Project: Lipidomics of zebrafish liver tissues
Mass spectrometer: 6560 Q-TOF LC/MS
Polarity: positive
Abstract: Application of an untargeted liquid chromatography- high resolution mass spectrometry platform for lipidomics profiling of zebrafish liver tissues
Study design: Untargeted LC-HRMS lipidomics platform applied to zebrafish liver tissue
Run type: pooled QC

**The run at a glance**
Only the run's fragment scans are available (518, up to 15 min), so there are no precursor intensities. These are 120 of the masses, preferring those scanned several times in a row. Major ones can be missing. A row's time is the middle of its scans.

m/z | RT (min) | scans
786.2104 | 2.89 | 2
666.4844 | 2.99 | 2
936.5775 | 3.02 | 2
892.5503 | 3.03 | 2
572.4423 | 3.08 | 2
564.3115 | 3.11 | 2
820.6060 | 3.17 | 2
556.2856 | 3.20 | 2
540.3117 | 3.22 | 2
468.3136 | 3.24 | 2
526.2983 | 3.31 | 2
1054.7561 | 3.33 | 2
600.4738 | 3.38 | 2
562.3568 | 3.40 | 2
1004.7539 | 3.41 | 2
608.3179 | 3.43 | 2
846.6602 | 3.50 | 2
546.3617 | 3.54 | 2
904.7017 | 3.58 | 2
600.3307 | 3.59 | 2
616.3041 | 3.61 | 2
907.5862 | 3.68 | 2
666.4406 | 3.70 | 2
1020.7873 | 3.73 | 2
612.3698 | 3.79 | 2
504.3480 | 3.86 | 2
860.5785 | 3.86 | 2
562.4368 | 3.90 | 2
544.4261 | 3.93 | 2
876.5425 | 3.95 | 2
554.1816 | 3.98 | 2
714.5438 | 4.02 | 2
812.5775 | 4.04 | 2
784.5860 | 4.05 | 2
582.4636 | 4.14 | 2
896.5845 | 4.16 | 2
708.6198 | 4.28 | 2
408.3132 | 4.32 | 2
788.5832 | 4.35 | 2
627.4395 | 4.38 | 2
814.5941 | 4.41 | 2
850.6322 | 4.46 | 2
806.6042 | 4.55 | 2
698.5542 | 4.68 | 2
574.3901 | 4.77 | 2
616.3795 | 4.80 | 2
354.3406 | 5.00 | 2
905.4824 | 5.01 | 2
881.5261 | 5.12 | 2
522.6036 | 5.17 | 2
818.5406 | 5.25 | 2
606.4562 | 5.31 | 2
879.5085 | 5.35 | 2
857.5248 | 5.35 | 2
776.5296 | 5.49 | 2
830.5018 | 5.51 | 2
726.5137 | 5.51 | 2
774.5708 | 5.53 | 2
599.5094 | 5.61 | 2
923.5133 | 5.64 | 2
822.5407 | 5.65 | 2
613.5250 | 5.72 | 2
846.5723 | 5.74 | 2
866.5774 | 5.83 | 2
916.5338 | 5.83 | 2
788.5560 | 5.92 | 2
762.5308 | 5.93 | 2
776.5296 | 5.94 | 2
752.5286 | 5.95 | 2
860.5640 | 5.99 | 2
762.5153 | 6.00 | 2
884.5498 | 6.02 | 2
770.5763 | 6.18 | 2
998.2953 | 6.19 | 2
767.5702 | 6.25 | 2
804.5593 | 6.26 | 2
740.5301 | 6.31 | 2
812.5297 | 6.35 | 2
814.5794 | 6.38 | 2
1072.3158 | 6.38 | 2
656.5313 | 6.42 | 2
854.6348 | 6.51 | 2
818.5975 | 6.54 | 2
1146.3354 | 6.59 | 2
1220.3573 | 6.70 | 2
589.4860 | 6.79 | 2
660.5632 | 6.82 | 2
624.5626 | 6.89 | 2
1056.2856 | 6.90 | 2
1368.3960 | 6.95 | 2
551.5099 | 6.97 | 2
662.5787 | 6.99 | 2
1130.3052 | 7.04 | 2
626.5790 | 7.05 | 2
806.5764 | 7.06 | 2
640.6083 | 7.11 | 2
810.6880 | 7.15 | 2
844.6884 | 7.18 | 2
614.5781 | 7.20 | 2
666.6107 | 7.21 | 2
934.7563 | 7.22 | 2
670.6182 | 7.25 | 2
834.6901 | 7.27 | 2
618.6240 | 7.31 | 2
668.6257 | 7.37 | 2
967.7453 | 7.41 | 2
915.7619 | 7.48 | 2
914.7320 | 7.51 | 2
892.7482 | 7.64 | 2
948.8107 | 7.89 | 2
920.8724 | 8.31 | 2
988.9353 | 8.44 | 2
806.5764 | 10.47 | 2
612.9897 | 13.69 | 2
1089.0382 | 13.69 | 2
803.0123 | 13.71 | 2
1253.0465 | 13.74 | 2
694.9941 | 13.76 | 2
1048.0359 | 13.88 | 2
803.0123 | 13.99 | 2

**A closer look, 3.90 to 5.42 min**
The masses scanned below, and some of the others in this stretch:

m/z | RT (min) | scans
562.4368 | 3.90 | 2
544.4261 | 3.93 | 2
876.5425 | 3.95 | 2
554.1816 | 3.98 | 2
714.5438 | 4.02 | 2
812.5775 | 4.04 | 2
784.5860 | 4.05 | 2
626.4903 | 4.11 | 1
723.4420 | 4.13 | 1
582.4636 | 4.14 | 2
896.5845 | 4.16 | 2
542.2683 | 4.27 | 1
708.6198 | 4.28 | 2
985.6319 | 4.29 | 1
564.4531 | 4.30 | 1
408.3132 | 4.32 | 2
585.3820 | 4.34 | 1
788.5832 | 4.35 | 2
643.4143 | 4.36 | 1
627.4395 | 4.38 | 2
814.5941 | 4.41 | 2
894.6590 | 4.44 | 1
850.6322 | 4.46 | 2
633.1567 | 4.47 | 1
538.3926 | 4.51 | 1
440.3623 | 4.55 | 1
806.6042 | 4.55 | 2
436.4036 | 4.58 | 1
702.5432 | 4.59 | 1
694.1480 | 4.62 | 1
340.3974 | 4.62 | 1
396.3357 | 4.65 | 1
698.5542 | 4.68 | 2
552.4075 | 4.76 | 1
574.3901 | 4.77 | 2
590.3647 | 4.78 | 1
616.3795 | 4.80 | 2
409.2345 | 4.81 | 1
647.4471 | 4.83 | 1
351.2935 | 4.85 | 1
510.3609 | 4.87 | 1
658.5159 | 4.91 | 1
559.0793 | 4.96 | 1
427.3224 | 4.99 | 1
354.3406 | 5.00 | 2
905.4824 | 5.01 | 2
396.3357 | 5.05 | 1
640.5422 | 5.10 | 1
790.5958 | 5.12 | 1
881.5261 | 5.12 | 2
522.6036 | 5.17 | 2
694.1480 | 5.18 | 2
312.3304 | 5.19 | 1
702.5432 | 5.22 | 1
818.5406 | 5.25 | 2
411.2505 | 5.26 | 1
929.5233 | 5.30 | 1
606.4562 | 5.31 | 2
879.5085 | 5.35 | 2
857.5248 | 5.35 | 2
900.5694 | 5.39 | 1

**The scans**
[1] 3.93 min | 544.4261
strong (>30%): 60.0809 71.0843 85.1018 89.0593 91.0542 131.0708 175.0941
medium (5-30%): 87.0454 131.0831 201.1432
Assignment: Ion formula probably C30H58NO7+. Another ion of the same compound would help confirm this. Estimated probability 0.70.
Peaks:
  131.0708 C6H11O3+
  91.0542 C7H7+
  85.1018 C6H13+
  60.0809 C3H10N+

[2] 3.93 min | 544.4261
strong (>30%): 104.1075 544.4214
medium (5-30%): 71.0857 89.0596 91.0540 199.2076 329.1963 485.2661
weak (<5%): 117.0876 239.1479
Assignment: Ion formula probably C30H58NO7+. Another ion of the same compound would help confirm this. Estimated probability 0.71.
Peaks:
  544.4214 C30H58NO7+ (precursor)
  329.1963 C17H29O6+
  239.1479 C10H23O6+
  104.1075 C5H14NO+
  91.0540 C7H7+
  71.0857 C5H11+

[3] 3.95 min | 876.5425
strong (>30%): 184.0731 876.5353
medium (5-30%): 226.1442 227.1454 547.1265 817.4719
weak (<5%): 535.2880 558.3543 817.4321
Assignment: Ion C48H79NO11P+, likely [M+H]+ of C48H78NO11P; structure open. Estimated probability 0.72.
Peaks:
  876.5353 C48H79NO11P+ (precursor)
  558.3543 C29H53NO7P+
  226.1442 C12H20NO3+
  184.0731 C5H15NO4P+
Candidates for C48H78NO11P [M+H]+, with the chance of each:
  CCC=CCC(O)C=CC=CC=CC(O)CC=CCC=CCCC(=O)OCC(COP(=O)([O-])OCC[N+](C)(C)C)OC(=O)CCCCCCCCc1oc(CCC)c(C)c1C, p=0.12
  CCC=CCC(O)C=CC=CCC=CC=CC(O)C=CCCCC(=O)OC(COC(=O)CCCCCCCCc1oc(CCC)c(C)c1C)COP(=O)([O-])OCC[N+](C)(C)C, p=0.08
  CCC=CCC(O)C=CC=CCC=CC=CC(O)C=CCCCC(=O)OCC(COP(=O)([O-])OCC[N+](C)(C)C)OC(=O)CCCCCCCCc1oc(CCC)c(C)c1C, p=0.04
  none of these, p=0.76

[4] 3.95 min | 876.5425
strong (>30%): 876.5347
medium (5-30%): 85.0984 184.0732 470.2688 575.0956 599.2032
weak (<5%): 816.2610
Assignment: Ion formula probably C48H79NO11P+. Estimated probability 0.59.
Peaks:
  876.5347 C48H79NO11P+ (precursor)
  184.0732 C5H15NO4P+
Candidates for C48H78NO11P [M+H]+, with the chance of each:
  CCC=CCC(O)C=CC=CC=CC(O)CC=CCC=CCCC(=O)OCC(COP(=O)([O-])OCC[N+](C)(C)C)OC(=O)CCCCCCCCc1oc(CCC)c(C)c1C, p=0.17
  CCC=CCC(O)C=CC=CCC=CC=CC(O)C=CCCCC(=O)OC(COC(=O)CCCCCCCCc1oc(CCC)c(C)c1C)COP(=O)([O-])OCC[N+](C)(C)C, p=0.07
  CCC=CCC(O)C=CC=CCC=CC=CC(O)C=CCCCC(=O)OCC(COP(=O)([O-])OCC[N+](C)(C)C)OC(=O)CCCCCCCCc1oc(CCC)c(C)c1C, p=0.03
  none of these, p=0.73

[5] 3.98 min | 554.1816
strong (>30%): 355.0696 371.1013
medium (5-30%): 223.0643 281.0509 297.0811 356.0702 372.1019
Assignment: Likely siloxane background ion. Estimated probability 0.95.

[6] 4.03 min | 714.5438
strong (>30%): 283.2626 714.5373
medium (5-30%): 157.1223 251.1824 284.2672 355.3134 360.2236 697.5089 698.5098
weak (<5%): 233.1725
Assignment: Losses from the precursor: NH3 to 697.5089.

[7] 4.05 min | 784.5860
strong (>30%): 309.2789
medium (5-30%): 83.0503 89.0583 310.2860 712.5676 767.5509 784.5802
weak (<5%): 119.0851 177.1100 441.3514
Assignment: Ion C40H82NO13+, likely [M+NH4]+ of C40H78O13; structure open. This scan alone may not settle the call. Estimated probability 0.75.
Peaks:
  784.5802 C40H82NO13+ (precursor)
  767.5509 C40H79O13+ (loss of NH3)
  309.2789 C20H37O2+
  119.0851 C9H11+
Candidates for C40H78O13 [M+NH4]+, with the chance of each:
  CCCCCCCCC=CCCCCCCCC(=O)OCCOCCOCCOCCOCCOCCOCCOCCOCCOCCOCCO (in silico), p=0.15
  none of these, p=0.85

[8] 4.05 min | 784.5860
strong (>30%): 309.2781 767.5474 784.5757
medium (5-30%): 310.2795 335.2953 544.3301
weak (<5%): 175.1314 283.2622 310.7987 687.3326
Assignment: Ion C40H82NO13+, likely [M+NH4]+ of C40H78O13; structure open. Estimated probability 0.77.
Peaks:
  784.5757 C40H82NO13+ (precursor)
  767.5474 C40H79O13+ (loss of NH3)
  544.3301 C24H50NO12+
  335.2953 C22H39O2+
  309.2781 C20H37O2+
  283.2622 C18H35O2+
Candidates for C40H78O13 [M+NH4]+, with the chance of each:
  CCCCCCCCC=CCCCCCCCC(=O)OCCOCCOCCOCCOCCOCCOCCOCCOCCOCCOCCO (in silico), p=0.20
  none of these, p=0.80

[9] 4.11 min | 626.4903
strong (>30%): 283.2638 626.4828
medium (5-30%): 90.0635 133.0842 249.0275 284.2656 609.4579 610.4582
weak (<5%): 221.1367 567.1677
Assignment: [M+NH4]+ of C32H64O10; probably CCCCCCCCCCCCCCCC(=O)OCCOCCOCCOCCOCCOCCOCCOCCO or a near isomer. Estimated probability 0.72.
Peaks:
  626.4828 C32H68NO10+ (precursor)
  609.4579 C32H65O10+ (loss of NH3)
  283.2638 C18H35O2+
  221.1367 C10H21O5+

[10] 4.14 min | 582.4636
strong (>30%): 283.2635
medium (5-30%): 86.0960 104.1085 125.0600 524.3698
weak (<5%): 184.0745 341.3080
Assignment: Fragments with one fitting formula: 125.0600 C7H9O2+, 86.0960 C5H12N+.

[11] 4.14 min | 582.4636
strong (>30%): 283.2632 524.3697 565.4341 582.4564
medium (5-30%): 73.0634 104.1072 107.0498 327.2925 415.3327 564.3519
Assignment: Losses from the precursor: NH3 to 565.4341. Fragments with one fitting formula: 107.0498 C7H7O+, 104.1072 C5H14NO+.

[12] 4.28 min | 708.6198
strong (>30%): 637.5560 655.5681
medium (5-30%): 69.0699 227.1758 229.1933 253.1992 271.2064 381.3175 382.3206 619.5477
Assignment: Ion C43H82NO6+, likely [M+NH4]+ of C43H78O6; structure open. Estimated probability 0.83. Likely class: Steroids and steroid derivatives.
Peaks:
  655.5681 C43H75O4+ (loss of 2 H2O + NH3)
  637.5560 C43H73O3+
  619.5477 C43H71O2+
  382.3206 C27H42O+•
  271.2064 C19H27O+
  229.1933 C17H25+
  69.0699 C5H9+

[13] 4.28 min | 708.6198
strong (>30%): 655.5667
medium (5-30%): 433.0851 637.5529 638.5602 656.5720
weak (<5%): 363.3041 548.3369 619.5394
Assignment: Ion C43H82NO6+, likely [M+NH4]+ of C43H78O6; structure open. Estimated probability 0.77. Likely class: Steroids and steroid derivatives.
Peaks:
  655.5667 C43H75O4+ (loss of 2 H2O + NH3)
  637.5529 C43H73O3+
Candidates for C43H78O6 [M+NH4]+, with the chance of each:
  CC(CCC(=O)OCCCCCCCCCCCCCCCCCCCO)C1CCC2C3C(O)CC4CC(O)CCC4(C)C3CC(O)C12C (in silico), p=0.13
  CCCCCCCCCCCCCCCC(=O)OCC(C)C(O)CCC(C)C1CCC2C3C(O)CC4CC(O)CCC4(C)C3CC(O)C12C (in silico), p=0.03
  none of these, p=0.84

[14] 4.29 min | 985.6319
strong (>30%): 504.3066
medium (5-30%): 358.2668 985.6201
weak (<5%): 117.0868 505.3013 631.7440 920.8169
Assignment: Ion formula probably C46H96N2NaO14P2+. This scan alone may not settle the call. Estimated probability 0.77.

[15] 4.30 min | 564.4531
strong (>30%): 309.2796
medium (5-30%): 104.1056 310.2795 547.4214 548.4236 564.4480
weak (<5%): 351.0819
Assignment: Ion formula probably C30H62NO8+. This scan alone may not settle the call. Estimated probability 0.79.
Peaks:
  564.4480 C30H62NO8+ (precursor)
  547.4214 C30H59O8+ (loss of NH3)
  309.2796 C20H37O2+

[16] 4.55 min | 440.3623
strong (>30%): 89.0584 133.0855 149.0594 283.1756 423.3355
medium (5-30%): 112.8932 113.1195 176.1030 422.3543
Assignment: Ion C22H50NO7+, likely [M+NH4]+ of C22H46O7; structure open. Estimated probability 0.94. Likely class: Organooxygen compounds.
Peaks:
  283.1756 C12H27O7+ (loss of C10H23N)
  149.0594 C9H9O2+
  133.0855 C6H13O3+
Candidates for C22H46O7 [M+NH4]+, with the chance of each:
  CCCCCCCCCCOCCOCCOCCOCCOCCOCCO, p=0.42
  CCCCCCCCC(C)OCCOCCOCCOCCOCCOCCO (in silico), p=0.05
  CCCCCC(CCC)COCCOCCOCCOCCOCCOCCO, p=0.05
  none of these, p=0.48

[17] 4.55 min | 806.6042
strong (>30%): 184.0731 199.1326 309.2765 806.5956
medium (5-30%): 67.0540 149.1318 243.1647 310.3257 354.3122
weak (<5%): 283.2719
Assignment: Fragments with one fitting formula: 149.1318 C11H17+, 67.0540 C5H7+.

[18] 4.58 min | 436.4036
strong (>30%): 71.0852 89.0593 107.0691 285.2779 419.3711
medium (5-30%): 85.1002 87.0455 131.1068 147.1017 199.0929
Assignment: Ion formula probably C24H54NO5+. Estimated probability 0.51.
Peaks:
  419.3711 C24H51O5+ (loss of NH3)
  147.1017 C7H15O3+
  131.1068 C7H15O2+
  107.0691 C4H11O3+
  85.1002 C6H13+
  71.0852 C5H11+
Candidates for C24H50O5 [M+NH4]+, with the chance of each:
  2-[2-[2-(2-hexadecoxyethoxy)ethoxy]ethoxy]ethanol, CCCCCCCCCCCCCCCCOCCOCCOCCOCCO, p=0.39
  none of these, p=0.61

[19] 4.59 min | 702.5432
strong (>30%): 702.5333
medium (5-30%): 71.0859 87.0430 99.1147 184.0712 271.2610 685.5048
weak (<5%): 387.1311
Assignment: Fragments with one fitting formula: 87.0430 C4H7O2+, 71.0859 C5H11+.

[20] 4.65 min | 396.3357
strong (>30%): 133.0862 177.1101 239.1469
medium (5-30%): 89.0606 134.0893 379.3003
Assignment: Ion formula probably C20H46NO6+. This scan alone may not settle the call.

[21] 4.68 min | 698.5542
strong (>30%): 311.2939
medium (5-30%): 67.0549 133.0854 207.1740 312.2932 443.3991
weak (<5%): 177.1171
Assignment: Candidate ion formulas, none certain: C40H77NO6P+, score 0.64. If right, neutral C40H76NO6P, [M+H]+. Under C40H77NO6P+: assigned product ions: 311.2939 C20H39O2+, 207.1740 C14H23O+, 67.0549 C5H7+.

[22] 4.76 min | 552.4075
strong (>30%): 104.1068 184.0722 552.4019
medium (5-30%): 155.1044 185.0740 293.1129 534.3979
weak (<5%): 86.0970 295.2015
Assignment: Lipid: LPC 20:0 (C28H58NO7P, [M+H]+).
Peaks:
  552.4019 C28H59NO7P+ (precursor)
  295.2015 C14H32O4P+
  293.1129 C12H22O6P+
  184.0722 C5H15NO4P+
  104.1068 C5H14NO+

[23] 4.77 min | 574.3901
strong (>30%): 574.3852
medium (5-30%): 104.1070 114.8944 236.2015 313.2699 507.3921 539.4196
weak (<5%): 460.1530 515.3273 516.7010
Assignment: Elutes with scan 22, and the two masses fit one molecule, C28H58NO7P, as [M+H]+ there and [M+Na]+ here. A weak lead: LPC 20:0, C28H58NO7P, [M+Na]+.

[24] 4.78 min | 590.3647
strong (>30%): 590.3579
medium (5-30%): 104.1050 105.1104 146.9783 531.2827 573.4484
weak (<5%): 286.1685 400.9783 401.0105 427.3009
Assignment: Elutes with scan 22, and the two masses fit one molecule, C28H58NO7P, as [M+H]+ there and [M+K]+ here. From this scan alone: Ion formula probably C28H58NNaO6PS+.

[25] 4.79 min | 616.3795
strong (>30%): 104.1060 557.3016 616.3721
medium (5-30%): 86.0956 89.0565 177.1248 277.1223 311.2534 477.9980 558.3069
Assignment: Losses from the precursor: C3H9N to 557.3016. Fragments with one fitting formula: 104.1060 C5H14NO+, 86.0956 C5H12N+.

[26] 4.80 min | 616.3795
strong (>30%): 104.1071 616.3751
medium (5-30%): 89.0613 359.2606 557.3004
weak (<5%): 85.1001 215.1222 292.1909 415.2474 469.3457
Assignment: Losses from the precursor: C3H9N to 557.3004. Fragments with one fitting formula: 104.1071 C5H14NO+, 85.1001 C6H13+.

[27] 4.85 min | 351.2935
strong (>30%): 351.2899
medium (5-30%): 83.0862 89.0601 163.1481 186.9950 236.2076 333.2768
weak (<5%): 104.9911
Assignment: Ion formula probably C22H39O3+. This scan alone may not settle the call. Estimated probability 0.73.
Peaks:
  351.2899 C22H39O3+ (precursor)
  333.2768 C22H37O2+ (loss of H2O)
  163.1481 C12H19+ (loss of C10H20O3)
  83.0862 C6H11+

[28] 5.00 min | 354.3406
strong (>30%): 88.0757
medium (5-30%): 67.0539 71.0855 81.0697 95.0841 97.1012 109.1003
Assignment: Ion C22H44NO2+, likely [M+H]+ of C22H43NO2; structure open. Estimated probability 0.88.
Peaks:
  109.1003 C8H13+
  97.1012 C7H13+
  88.0757 C4H10NO+
  81.0697 C6H9+
  71.0855 C5H11+
  67.0539 C5H7+
Candidates for C22H43NO2 [M+H]+, with the chance of each:
  1-morpholin-4-yloctadecan-1-one, CCCCCCCCCCCCCCCCCC(=O)N1CCOCC1, p=0.27
  none of these, p=0.73

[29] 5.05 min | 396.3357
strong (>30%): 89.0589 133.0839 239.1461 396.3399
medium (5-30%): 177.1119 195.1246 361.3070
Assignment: Ion formula C20H46NO6+; adduct and structure open. This scan alone may not settle the call. Much of the strong signal is not assigned to this ion.

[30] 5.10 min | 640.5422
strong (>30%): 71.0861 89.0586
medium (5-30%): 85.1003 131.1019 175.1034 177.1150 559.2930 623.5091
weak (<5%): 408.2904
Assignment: Tentatively CCCCCCCCCCCCCCCCCCOCCOCCOCCOCCOCCOCCOCCOCCO or a related isomer (C34H70O9, [M+NH4]+). Estimated probability 0.65.
Peaks:
  623.5091 C34H71O9+ (loss of NH3)
  85.1003 C6H13+
  71.0861 C5H11+

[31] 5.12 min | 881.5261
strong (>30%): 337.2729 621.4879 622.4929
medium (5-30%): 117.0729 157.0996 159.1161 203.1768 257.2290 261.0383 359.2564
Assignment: Likely the lipid PI 38:7 (C47H77O13P, [M+H]+). Estimated probability 0.74.
Peaks:
  359.2564 C23H35O3+
  337.2729 C21H37O3+
  159.1161 C12H15+

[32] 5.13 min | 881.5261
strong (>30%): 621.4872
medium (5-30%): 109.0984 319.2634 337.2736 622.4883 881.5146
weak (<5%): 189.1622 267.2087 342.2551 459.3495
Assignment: A weak lead: PI 38:7, C47H77O13P, [M+H]+. Estimated probability 0.52.
Peaks:
  881.5146 C47H78O13P+ (precursor)
  337.2736 C21H37O3+
  319.2634 C21H35O2+

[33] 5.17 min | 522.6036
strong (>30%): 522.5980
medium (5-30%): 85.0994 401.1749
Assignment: Ion formula probably C36H76N+. This scan alone may not settle the call.

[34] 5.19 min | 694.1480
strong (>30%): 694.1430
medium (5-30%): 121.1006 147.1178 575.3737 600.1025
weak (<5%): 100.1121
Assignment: Ion formula probably C36H31N3O6P3+.

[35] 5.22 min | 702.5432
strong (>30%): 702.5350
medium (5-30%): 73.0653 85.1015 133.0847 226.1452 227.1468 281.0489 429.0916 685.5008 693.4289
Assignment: Fragments with one fitting formula: 85.1015 C6H13+, 73.0653 C4H9O+.

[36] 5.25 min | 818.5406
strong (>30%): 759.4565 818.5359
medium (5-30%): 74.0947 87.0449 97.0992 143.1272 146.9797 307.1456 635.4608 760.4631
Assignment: Ion formula probably C46H77NO9P+. This scan alone may not settle the call. Estimated probability 0.71.
Peaks:
  818.5359 C46H77NO9P+ (precursor)
  760.4631 C43H69O9P+•
  759.4565 C43H68O9P+ (loss of C3H9N)
  307.1456 C17H24O3P+
  146.9797 C3HNO6+•
  87.0449 C4H7O2+

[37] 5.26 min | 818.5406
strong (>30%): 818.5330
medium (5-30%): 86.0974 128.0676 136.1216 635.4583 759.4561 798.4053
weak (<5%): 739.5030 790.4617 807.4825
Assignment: Ion formula probably C44H78NNaO9P+. Estimated probability 0.56.
Peaks:
  818.5330 C44H78NNaO9P+ (precursor)
  759.4561 C41H69NaO9P+ (loss of C3H9N)
  739.5030 C43H73NaO6P+ (loss of CH5NO3)
  128.0676 C4H11NNaO2+
  86.0974 C5H12N+

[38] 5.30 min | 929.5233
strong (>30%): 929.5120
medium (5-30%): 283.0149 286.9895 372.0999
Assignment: Likely the lipid PI 40:8 (C49H79O13P, [M+Na]+). Estimated probability 0.81.

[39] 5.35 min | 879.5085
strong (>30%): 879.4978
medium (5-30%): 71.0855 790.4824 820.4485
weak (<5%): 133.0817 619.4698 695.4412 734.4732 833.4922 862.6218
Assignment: [M+Na]+ of PI 36:5, C45H77O13P. This scan alone may not settle the call. Estimated probability 0.90.
Peaks:
  879.4978 C45H77NaO13P+ (precursor)
  833.4922 C44H75NaO11P+ (loss of CH2O2)
  820.4485 C42H70NaO12P+•
  71.0855 C5H11+

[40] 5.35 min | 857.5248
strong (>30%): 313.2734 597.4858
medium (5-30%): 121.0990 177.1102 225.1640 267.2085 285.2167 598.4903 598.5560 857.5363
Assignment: Comes out with scan 39, and the two masses fit one molecule, C45H77O13P, as [M+Na]+ there and [M+H]+ here. A weak lead: PI 36:5, C45H77O13P, [M+H]+. Estimated probability 0.64.
Peaks:
  313.2734 C19H37O3+
  267.2085 C13H32O3P+
  225.1640 C17H21+

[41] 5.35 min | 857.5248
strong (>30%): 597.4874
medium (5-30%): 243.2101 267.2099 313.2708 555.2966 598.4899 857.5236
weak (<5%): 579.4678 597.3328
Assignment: Comes out with scan 39, and the two masses fit one molecule, C45H77O13P, as [M+Na]+ there and [M+H]+ here. A weak lead: PI 36:5, C45H77O13P, [M+H]+. Estimated probability 0.65.
Peaks:
  857.5236 C45H78O13P+ (precursor)
  243.2101 C18H27+

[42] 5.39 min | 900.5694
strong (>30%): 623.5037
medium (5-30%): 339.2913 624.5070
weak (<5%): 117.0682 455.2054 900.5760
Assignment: Ion formula probably C47H83NO13P+. Estimated probability 0.89. Likely class: Glycerophospholipids. Another ion of the same compound would help confirm this.

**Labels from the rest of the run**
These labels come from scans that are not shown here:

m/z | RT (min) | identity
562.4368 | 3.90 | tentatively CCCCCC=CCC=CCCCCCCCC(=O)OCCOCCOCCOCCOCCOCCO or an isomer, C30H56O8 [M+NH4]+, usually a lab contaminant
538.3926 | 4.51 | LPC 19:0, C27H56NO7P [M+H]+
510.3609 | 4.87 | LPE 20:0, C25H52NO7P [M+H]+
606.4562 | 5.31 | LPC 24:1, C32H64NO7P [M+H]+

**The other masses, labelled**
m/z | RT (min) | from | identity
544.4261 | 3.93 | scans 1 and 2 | tentatively C30H58NO7+
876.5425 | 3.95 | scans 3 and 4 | probably C48H78NO11P [M+H]+
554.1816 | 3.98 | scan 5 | probably a siloxane background ion
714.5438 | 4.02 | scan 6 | not assigned
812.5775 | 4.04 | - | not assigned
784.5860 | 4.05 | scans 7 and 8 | probably C40H78O13 [M+NH4]+
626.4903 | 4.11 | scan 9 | likely CCCCCCCCCCCCCCCC(=O)OCCOCCOCCOCCOCCOCCOCCOCCO or an isomer, C32H64O10 [M+NH4]+, usually a lab contaminant
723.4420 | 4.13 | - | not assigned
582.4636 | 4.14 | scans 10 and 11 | not assigned
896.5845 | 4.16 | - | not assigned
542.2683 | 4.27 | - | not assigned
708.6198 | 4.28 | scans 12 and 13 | probably C43H78O6 [M+NH4]+
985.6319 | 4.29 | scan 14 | tentatively C46H96N2NaO14P2+
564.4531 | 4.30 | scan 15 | tentatively C30H62NO8+
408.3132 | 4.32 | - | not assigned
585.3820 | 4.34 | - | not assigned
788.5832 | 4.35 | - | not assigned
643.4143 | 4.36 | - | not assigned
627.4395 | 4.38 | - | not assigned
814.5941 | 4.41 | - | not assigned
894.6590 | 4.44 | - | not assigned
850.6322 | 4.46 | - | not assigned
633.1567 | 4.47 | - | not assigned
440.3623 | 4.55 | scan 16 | probably C22H46O7 [M+NH4]+
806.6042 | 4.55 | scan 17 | not assigned
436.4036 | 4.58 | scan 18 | tentatively C24H54NO5+
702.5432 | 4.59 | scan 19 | not assigned
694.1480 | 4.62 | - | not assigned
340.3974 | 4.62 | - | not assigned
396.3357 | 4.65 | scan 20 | tentatively C20H46NO6+
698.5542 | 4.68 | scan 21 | not assigned
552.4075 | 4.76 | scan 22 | LPC 20:0, C28H58NO7P [M+H]+
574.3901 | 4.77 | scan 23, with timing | probably [M+Na]+ of the molecule that gives 552.4075 (LPC 20:0)
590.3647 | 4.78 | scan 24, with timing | tentatively C28H58NNaO6PS+, though it may just be [M+K]+ of the molecule that gives 552.4075 (LPC 20:0)
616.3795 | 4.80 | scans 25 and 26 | not assigned
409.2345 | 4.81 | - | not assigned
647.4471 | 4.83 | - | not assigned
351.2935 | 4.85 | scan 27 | tentatively C22H39O3+
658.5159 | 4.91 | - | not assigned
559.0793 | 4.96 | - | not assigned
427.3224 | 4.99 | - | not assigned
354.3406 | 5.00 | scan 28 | probably C22H43NO2 [M+H]+
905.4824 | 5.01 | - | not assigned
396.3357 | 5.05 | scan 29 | probably C20H46NO6+ (the spectrum may be mixed)
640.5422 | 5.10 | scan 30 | tentatively CCCCCCCCCCCCCCCCCCOCCOCCOCCOCCOCCOCCOCCOCCO or an isomer, C34H70O9 [M+NH4]+, usually a lab contaminant
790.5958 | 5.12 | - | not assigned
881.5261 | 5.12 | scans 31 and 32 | likely PI 38:7, C47H77O13P [M+H]+
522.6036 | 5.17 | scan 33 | tentatively C36H76N+
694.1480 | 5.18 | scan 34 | tentatively C36H31N3O6P3+
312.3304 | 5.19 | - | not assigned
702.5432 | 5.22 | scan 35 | not assigned
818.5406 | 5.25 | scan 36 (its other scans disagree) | tentatively C46H77NO9P+
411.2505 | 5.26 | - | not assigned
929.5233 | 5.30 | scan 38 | likely PI 40:8, C49H79O13P [M+Na]+
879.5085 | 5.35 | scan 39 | likely PI 36:5, C45H77O13P [M+Na]+
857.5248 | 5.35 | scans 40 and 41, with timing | probably [M+H]+ of the molecule that gives 879.5085 (likely PI 36:5)
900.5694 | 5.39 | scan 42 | tentatively C47H83NO13P+

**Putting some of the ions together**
- At 4.76 min, 2 masses probably come from one molecule, LPC 20:0 (C28H58NO7P): 552.4075 [M+H]+ and 574.3901 [M+Na]+.
- At 5.35 min, 2 masses probably come from one molecule, likely PI 36:5 (C45H77O13P): 879.5085 [M+Na]+ and 857.5248 [M+H]+.